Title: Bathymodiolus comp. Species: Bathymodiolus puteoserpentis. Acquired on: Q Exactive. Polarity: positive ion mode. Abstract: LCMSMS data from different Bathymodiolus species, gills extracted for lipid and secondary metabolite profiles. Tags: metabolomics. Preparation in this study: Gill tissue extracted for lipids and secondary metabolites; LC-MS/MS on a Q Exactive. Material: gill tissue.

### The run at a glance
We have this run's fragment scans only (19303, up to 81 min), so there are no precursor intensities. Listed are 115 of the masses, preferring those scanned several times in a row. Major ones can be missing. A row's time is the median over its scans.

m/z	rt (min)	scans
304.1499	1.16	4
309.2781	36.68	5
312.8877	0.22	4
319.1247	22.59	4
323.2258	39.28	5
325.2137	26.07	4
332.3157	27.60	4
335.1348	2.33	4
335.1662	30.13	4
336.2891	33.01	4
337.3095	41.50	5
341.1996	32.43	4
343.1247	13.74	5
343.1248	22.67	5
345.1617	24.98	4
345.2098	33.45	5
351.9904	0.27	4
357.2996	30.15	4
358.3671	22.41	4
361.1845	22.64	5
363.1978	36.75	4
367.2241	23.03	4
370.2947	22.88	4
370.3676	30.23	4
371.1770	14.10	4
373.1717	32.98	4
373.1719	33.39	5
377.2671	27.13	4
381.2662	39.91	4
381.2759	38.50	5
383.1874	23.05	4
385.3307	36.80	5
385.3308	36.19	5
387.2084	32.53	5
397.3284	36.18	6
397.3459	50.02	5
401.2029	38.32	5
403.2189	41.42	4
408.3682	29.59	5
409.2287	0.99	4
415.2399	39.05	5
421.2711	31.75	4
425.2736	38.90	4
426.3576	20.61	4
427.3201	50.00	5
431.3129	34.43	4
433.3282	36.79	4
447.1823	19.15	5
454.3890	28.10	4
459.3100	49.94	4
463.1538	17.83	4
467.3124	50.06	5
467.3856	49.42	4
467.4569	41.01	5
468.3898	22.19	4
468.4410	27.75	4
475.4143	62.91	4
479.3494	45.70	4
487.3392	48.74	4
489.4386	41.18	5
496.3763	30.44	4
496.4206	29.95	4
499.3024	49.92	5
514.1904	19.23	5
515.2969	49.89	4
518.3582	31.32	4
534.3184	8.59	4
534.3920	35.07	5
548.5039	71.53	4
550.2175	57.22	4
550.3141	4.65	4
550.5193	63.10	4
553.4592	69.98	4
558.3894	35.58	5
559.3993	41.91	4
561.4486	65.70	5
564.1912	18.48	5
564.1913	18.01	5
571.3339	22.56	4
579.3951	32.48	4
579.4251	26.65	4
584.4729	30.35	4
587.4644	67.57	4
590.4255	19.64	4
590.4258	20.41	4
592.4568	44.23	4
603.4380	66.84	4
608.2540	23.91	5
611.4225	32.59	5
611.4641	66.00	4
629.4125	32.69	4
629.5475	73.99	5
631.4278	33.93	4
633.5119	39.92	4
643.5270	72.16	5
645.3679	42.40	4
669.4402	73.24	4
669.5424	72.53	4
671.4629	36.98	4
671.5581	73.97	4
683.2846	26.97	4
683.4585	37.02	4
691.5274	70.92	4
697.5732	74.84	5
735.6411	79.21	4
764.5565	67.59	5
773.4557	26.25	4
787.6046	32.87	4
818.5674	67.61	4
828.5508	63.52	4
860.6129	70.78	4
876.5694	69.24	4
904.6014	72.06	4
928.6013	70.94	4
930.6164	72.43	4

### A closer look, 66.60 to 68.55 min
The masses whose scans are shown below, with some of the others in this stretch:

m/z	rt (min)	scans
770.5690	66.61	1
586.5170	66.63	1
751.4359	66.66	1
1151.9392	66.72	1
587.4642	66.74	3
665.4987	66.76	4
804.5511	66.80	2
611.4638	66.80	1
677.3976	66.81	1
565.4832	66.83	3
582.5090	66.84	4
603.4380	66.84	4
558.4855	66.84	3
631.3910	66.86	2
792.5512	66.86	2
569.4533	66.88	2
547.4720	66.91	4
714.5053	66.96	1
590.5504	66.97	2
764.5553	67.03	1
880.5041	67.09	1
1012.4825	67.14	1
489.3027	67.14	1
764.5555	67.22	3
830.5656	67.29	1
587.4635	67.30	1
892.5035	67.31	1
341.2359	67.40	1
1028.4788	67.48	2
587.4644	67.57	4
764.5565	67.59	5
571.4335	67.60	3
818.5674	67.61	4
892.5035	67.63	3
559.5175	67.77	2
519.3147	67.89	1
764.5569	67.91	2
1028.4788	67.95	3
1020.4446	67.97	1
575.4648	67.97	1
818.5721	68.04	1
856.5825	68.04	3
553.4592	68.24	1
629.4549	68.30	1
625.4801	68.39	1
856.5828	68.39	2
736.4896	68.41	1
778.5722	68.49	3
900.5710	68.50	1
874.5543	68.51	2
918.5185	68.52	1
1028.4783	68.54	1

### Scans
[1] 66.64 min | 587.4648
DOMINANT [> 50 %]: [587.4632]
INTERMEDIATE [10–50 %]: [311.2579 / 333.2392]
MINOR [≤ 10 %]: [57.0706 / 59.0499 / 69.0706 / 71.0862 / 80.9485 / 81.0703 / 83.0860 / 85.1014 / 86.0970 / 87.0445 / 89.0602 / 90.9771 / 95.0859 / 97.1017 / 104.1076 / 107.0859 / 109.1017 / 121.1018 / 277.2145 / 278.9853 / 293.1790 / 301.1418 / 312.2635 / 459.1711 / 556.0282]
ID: Ion formula probably C35H64NaO5+.
Peaks: 587.4632 = C35H64NaO5+ (precursor); 311.2579 = C19H35O3+; 277.2145 = C16H30NaO2+; 121.1018 = C9H13+; 109.1017 = C8H13+; 107.0859 = C8H11+; 97.1017 = C7H13+; 95.0859 = C7H11+; 87.0445 = C4H7O2+; 85.1014 = C6H13+; 83.0860 = C6H11+; 81.0703 = C6H9+; 71.0862 = C5H11+; 69.0706 = C5H9+; 59.0499 = C3H7O+; 57.0706 = C4H9+

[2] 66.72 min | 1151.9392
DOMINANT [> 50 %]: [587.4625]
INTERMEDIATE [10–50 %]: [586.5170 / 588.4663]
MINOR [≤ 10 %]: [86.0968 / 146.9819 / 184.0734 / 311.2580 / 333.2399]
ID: Composition C70H128NaO10+; not identified further. Another ion of the same compound would help confirm this. Some main peaks are unassigned, so the spectrum may be mixed.

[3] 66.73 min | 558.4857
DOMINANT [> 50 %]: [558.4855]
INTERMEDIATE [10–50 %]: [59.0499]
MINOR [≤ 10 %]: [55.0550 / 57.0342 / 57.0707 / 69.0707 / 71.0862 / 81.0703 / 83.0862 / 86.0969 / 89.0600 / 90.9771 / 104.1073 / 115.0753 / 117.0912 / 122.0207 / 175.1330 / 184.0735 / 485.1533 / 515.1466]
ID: Small ions: 117.0912 C6H13O2+, 104.1073 C5H14NO+, 86.0969 C5H12N+, 57.0342 C3H5O+.

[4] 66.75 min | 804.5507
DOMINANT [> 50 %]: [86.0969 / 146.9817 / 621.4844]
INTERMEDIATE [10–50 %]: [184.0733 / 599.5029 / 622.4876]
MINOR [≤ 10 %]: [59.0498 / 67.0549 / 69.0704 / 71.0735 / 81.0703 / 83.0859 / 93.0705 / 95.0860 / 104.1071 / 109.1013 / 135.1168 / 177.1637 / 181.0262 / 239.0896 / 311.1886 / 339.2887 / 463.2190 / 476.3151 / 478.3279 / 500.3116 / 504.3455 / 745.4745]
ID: A weak lead: PC 36:4, C44H80NO8P, [M+Na]+.
Peaks: 599.5029 = C37H68NaO4+; 339.2887 = C19H40NaO3+; 146.9817 = C2H5NaO4P+; 104.1071 = C5H14NO+; 95.0860 = C7H11+; 93.0705 = C7H9+; 86.0969 = C5H12N+; 81.0703 = C6H9+

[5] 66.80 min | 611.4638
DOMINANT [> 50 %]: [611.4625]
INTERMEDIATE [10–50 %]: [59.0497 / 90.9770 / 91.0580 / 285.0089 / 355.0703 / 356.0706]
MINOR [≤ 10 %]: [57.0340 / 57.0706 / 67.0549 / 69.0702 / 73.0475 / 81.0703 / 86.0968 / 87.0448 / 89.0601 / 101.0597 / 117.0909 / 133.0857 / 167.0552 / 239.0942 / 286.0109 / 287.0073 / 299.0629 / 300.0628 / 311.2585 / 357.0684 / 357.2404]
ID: Small ions: 117.0909 C6H13O2+, 101.0597 C5H9O2+, 89.0601 C4H9O2+, 87.0448 C4H7O2+, 86.0968 C5H12N+, 81.0703 C6H9+, 69.0702 C5H9+, 67.0549 C5H7+, 59.0497 C3H7O+, 57.0340 C3H5O+.

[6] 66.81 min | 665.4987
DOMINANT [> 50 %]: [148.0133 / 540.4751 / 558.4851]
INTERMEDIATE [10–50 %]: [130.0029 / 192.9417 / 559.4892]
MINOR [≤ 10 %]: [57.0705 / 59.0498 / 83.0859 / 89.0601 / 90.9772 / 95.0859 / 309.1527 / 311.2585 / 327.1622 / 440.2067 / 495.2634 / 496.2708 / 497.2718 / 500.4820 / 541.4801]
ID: Likely formula C36H71N2O5P ([M+Na]+, ion C36H71N2NaO5P+). Another ion of the same compound would help confirm this.
Peaks: 540.4751 = C34H63NNaO2+; 148.0133 = C2H8NNaO3P+; 59.0498 = C3H7O+

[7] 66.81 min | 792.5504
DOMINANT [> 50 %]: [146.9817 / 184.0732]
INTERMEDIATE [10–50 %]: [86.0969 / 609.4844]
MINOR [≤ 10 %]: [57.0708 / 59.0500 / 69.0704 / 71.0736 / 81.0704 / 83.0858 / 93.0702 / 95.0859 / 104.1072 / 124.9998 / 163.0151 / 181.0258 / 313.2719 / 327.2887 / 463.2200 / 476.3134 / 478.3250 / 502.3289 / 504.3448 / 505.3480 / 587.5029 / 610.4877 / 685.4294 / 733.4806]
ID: Ion formula probably C43H80NNaO8P+. Class: Glycerophospholipids.
Peaks: 146.9817 = C2H5NaO4P+; 95.0859 = C7H11+; 86.0969 = C5H12N+

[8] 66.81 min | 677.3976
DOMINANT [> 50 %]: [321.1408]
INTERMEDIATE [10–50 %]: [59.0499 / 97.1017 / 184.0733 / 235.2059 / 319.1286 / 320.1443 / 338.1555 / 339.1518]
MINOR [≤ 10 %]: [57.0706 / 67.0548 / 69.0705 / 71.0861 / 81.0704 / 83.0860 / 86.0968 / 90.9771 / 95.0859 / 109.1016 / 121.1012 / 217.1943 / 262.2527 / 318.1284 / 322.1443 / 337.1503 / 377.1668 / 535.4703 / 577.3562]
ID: Small ions: 121.1012 C9H13+, 97.1017 C7H13+, 95.0859 C7H11+, 86.0968 C5H12N+, 81.0704 C6H9+, 71.0861 C5H11+, 69.0705 C5H9+, 59.0499 C3H7O+, 57.0706 C4H9+.

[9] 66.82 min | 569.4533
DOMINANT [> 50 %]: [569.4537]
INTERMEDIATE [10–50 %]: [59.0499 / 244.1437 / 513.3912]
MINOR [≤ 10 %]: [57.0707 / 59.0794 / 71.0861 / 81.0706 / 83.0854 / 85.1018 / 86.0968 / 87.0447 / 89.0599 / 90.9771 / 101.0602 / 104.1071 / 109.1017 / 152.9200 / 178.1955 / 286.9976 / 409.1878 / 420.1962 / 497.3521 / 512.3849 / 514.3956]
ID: Losses from the precursor: C4H8 to 513.3912. Small ions: 109.1017 C8H13+, 104.1071 C5H14NO+, 101.0602 C5H9O2+, 89.0599 C4H9O2+, 87.0447 C4H7O2+, 86.0968 C5H12N+, 85.1018 C6H13+, 83.0854 C6H11+, 81.0706 C6H9+, 71.0861 C5H11+.

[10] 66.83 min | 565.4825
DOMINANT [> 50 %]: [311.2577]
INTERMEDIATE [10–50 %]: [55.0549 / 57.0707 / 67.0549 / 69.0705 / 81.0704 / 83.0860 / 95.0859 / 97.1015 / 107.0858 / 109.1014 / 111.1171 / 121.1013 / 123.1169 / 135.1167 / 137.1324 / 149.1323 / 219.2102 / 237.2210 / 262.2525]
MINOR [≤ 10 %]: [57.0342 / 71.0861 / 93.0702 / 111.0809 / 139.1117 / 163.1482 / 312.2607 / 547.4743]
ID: Composition C35H65O5+; not identified further. Class: Glycerolipids.
Peaks: 547.4743 = C35H63O4+ (loss of H2O); 237.2210 = C16H29O+; 163.1482 = C12H19+; 149.1323 = C11H17+; 139.1117 = C9H15O+; 137.1324 = C10H17+; 135.1167 = C10H15+; 123.1169 = C9H15+; 121.1013 = C9H13+; 111.1171 = C8H15+; 111.0809 = C7H11O+; 109.1014 = C8H13+; 107.0858 = C8H11+; 97.1015 = C7H13+; 95.0859 = C7H11+; 93.0702 = C7H9+; 83.0860 = C6H11+; 81.0704 = C6H9+; 71.0861 = C5H11+; 69.0705 = C5H9+; 67.0549 = C5H7+; 57.0707 = C4H9+; 57.0342 = C3H5O+; 55.0549 = C4H7+

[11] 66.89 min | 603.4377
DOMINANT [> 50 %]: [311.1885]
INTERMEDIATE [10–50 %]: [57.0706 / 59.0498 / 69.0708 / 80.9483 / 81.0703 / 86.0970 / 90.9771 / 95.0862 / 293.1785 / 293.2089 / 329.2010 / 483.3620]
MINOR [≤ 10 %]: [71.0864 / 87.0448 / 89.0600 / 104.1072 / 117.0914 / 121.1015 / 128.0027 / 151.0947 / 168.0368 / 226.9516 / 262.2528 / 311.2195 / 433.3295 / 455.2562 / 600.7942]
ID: Small ions: 121.1015 C9H13+, 117.0914 C6H13O2+, 104.1072 C5H14NO+, 95.0862 C7H11+, 89.0600 C4H9O2+, 87.0448 C4H7O2+, 86.0970 C5H12N+, 81.0703 C6H9+, 59.0498 C3H7O+.

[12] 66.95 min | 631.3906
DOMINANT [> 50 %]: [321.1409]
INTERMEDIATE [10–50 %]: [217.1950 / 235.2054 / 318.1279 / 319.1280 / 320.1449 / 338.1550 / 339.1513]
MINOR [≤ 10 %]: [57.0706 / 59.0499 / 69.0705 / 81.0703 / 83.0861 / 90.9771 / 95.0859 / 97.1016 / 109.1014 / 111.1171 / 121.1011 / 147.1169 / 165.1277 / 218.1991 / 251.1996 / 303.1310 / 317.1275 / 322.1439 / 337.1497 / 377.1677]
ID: Small ions: 111.1171 C8H15+, 97.1016 C7H13+, 83.0861 C6H11+, 69.0705 C5H9+.

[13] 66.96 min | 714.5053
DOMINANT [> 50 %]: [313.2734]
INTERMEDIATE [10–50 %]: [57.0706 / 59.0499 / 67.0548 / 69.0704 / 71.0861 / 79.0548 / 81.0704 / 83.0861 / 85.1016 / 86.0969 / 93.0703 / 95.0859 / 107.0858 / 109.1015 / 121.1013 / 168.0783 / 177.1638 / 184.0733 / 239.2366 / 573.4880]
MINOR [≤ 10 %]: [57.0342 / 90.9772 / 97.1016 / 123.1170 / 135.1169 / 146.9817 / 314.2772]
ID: Composition C39H73NO8P+; not identified further. Class: Glycerophospholipids.
Peaks: 573.4880 = C37H65O4+; 239.2366 = C16H31O+; 184.0733 = C5H15NO4P+; 177.1638 = C13H21+; 168.0783 = C5H15NO3P+; 135.1169 = C10H15+; 123.1170 = C9H15+; 121.1013 = C9H13+; 109.1015 = C8H13+; 107.0858 = C8H11+; 97.1016 = C7H13+; 95.0859 = C7H11+; 93.0703 = C7H9+; 86.0969 = C5H12N+; 85.1016 = C6H13+; 83.0861 = C6H11+; 81.0704 = C6H9+; 79.0548 = C6H7+; 71.0861 = C5H11+; 69.0704 = C5H9+; 67.0548 = C5H7+; 59.0499 = C3H7O+; 57.0706 = C4H9+; 57.0342 = C3H5O+

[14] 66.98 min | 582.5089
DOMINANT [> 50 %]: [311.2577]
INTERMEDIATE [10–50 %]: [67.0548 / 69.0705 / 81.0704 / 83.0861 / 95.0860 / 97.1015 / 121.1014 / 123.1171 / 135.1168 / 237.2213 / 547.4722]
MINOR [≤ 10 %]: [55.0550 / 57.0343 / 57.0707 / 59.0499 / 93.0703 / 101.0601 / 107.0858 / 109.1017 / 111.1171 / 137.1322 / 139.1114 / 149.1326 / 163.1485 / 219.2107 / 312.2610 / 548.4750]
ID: Fragments are those of a diacylglycerol. Mass fits DG 16:1_16:1, C35H64O5, as [M+NH4]+.
Peaks: 547.4722 = C35H63O4+ (loss of H2O + NH3); 237.2213 = C16H29O+; 219.2107 = C16H27+; 149.1326 = C11H17+; 137.1322 = C10H17+; 135.1168 = C10H15+; 123.1171 = C9H15+; 121.1014 = C9H13+; 111.1171 = C8H15+; 109.1017 = C8H13+; 107.0858 = C8H11+; 101.0601 = C5H9O2+; 97.1015 = C7H13+; 95.0860 = C7H11+; 83.0861 = C6H11+; 81.0704 = C6H9+; 69.0705 = C5H9+; 67.0548 = C5H7+; 59.0499 = C3H7O+; 57.0707 = C4H9+; 55.0550 = C4H7+

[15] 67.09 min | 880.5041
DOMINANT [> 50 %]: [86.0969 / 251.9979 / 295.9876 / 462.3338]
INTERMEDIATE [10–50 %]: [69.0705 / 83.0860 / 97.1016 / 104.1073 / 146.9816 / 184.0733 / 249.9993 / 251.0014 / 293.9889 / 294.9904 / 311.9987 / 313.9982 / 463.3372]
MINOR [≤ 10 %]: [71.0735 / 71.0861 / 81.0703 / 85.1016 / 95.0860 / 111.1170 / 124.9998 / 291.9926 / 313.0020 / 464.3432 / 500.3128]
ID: Small ions: 111.1170 C8H15+, 104.1073 C5H14NO+, 97.1016 C7H13+, 95.0860 C7H11+, 86.0969 C5H12N+, 85.1016 C6H13+, 83.0860 C6H11+, 81.0703 C6H9+, 71.0861 C5H11+, 69.0705 C5H9+.

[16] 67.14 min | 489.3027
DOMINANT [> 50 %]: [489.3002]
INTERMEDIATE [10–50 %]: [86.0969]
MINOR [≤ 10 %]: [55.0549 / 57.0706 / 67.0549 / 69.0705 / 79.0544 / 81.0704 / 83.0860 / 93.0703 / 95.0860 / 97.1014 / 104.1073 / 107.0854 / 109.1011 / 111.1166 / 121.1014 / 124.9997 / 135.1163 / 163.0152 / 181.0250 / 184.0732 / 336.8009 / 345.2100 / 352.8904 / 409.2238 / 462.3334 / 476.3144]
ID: Small ions: 121.1014 C9H13+, 111.1166 C8H15+, 109.1011 C8H13+, 107.0854 C8H11+, 104.1073 C5H14NO+, 97.1014 C7H13+, 95.0860 C7H11+, 93.0703 C7H9+, 86.0969 C5H12N+, 83.0860 C6H11+, 81.0704 C6H9+, 79.0544 C6H7+, 69.0705 C5H9+, 67.0549 C5H7+, 57.0706 C4H9+, 55.0549 C4H7+.

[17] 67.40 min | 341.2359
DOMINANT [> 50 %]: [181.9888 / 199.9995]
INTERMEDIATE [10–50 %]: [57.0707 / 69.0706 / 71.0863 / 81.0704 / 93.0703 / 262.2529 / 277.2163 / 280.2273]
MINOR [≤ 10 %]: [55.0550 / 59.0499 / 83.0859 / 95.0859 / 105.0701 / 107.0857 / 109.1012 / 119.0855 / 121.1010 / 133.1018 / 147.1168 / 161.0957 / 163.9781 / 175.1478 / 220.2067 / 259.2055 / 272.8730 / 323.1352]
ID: Small ions: 147.1168 C11H15+, 133.1018 C10H13+, 121.1010 C9H13+, 119.0855 C9H11+, 109.1012 C8H13+, 107.0857 C8H11+, 105.0701 C8H9+, 95.0859 C7H11+, 93.0703 C7H9+, 83.0859 C6H11+, 81.0704 C6H9+, 71.0863 C5H11+, 69.0706 C5H9+, 59.0499 C3H7O+.

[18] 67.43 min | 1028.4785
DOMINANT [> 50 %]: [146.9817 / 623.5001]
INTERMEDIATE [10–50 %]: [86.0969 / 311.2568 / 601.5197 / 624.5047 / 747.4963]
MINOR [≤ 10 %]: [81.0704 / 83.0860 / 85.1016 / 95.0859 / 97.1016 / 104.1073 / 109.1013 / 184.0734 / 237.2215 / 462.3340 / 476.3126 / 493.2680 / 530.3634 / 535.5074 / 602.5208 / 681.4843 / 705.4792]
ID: Small ions: 104.1073 C5H14NO+, 86.0969 C5H12N+.

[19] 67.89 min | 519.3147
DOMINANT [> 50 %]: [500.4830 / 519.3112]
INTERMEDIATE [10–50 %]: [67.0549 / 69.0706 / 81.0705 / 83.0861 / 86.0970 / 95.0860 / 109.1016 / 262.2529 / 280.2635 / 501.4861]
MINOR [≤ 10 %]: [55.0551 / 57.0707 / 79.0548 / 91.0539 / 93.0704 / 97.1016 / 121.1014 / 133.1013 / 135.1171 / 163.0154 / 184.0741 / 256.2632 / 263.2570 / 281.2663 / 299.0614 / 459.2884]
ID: Small ions: 135.1171 C10H15+, 133.1013 C10H13+, 121.1014 C9H13+, 109.1016 C8H13+, 97.1016 C7H13+, 95.0860 C7H11+, 93.0704 C7H9+, 86.0970 C5H12N+, 83.0861 C6H11+, 81.0705 C6H9+, 79.0548 C6H7+, 69.0706 C5H9+, 67.0549 C5H7+.

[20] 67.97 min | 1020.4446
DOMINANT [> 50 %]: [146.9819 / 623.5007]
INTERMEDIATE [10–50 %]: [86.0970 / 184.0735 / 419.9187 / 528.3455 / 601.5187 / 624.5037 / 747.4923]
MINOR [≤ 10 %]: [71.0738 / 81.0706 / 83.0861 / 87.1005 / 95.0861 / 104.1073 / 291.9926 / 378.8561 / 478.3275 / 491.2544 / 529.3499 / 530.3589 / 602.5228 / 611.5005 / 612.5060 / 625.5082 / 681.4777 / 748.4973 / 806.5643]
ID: Small ions: 104.1073 C5H14NO+, 86.0970 C5H12N+.

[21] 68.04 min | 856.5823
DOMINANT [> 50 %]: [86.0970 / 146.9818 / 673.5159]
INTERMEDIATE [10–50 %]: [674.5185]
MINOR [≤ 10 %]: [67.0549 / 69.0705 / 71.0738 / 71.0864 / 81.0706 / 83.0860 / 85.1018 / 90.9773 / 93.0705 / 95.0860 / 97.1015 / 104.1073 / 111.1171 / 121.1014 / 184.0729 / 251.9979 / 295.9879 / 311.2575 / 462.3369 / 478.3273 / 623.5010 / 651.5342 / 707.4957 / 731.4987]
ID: Probably PC 40:6, C48H84NO8P, as [M+Na]+.
Peaks: 673.5159 = C36H75NaO7P+; 311.2575 = C17H36NaO3+; 146.9818 = C2H5NaO4P+; 104.1073 = C5H14NO+; 97.1015 = C7H13+; 95.0860 = C7H11+; 86.0970 = C5H12N+; 83.0860 = C6H11+; 81.0706 = C6H9+; 71.0864 = C5H11+; 69.0705 = C5H9+

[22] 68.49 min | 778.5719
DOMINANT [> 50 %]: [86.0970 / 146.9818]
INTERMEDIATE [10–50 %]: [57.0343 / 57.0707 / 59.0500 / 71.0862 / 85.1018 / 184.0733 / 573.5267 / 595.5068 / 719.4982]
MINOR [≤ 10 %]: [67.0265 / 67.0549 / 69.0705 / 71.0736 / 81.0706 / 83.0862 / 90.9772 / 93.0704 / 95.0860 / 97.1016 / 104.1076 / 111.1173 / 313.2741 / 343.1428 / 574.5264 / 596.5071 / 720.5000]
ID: Ion formula probably C43H82NNaO7P+.
Peaks: 719.4982 = C40H73NaO7P+ (loss of C3H9N); 573.5267 = C38H69O3+; 313.2741 = C19H37O3+; 146.9818 = C2H5NaO4P+; 111.1173 = C8H15+; 97.1016 = C7H13+; 95.0860 = C7H11+; 86.0970 = C5H12N+; 85.1018 = C6H13+; 83.0862 = C6H11+; 81.0706 = C6H9+; 71.0862 = C5H11+; 69.0705 = C5H9+; 59.0500 = C3H7O+; 57.0707 = C4H9+; 57.0343 = C3H5O+

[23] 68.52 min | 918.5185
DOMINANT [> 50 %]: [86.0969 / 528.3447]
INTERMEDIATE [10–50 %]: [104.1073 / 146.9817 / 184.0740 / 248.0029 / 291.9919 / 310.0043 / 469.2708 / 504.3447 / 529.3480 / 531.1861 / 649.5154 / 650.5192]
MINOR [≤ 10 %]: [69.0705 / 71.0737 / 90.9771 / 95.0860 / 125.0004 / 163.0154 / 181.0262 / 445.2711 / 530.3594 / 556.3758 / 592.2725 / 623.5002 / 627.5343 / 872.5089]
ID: Small ions: 104.1073 C5H14NO+, 86.0969 C5H12N+.

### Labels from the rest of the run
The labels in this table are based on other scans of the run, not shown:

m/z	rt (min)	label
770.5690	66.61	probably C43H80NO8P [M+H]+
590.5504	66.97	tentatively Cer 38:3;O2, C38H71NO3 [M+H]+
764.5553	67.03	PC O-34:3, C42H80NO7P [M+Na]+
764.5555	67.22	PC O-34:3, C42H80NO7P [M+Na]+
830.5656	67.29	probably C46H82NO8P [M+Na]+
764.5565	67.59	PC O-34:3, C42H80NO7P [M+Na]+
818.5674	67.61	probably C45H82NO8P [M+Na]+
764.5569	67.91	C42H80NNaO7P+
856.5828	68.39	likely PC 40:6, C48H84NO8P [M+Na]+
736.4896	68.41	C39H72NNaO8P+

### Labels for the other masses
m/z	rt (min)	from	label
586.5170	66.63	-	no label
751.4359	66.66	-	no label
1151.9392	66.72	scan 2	probably C70H128NaO10+ (the spectrum may be mixed)
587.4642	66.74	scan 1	tentatively C35H64NaO5+
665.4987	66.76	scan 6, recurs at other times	probably C36H71N2O5P [M+Na]+ (perhaps background, or a peak's tail)
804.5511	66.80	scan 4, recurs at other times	tentatively PC 36:4, C44H80NO8P [M+Na]+ (perhaps background, or a peak's tail)
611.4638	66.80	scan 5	no label
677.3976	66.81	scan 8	no label
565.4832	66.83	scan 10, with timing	probably [M+H]+ of the molecule that gives 582.5090 (DG 16:1_16:1)
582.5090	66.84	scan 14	DG 16:1_16:1, C35H64O5 [M+NH4]+
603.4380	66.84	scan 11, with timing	probably [M+K]+ of the molecule that gives 582.5090 (DG 16:1_16:1)
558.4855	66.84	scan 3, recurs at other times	no label (perhaps background, or a peak's tail)
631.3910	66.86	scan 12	no label
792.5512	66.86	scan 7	tentatively C43H80NNaO8P+
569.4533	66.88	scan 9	no label
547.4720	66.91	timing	probably [M+H-H2O]+ of the molecule that gives 582.5090 (DG 16:1_16:1)
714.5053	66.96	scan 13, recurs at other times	C39H73NO8P+ (perhaps background, or a peak's tail)
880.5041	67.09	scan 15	no label
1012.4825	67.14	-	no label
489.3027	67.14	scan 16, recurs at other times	no label (perhaps background, or a peak's tail)
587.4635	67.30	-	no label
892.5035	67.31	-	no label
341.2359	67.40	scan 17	no label
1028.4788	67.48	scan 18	no label
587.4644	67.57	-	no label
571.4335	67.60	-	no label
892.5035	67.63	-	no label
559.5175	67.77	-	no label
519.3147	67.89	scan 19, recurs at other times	no label (perhaps background, or a peak's tail)
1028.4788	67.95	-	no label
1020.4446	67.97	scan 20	no label
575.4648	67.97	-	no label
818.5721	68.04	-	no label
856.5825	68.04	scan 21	likely PC 40:6, C48H84NO8P [M+Na]+
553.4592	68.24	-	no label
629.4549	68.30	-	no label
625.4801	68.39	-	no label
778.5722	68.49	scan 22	tentatively C43H82NNaO7P+
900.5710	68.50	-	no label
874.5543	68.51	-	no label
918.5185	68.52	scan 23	no label
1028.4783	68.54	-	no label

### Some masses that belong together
- At 66.84 min, 4 masses probably come from one molecule, DG 16:1_16:1 (C35H64O5): 582.5090 [M+NH4]+, 565.4832 [M+H]+, 603.4380 [M+K]+ and 547.4720 [M+H-H2O]+.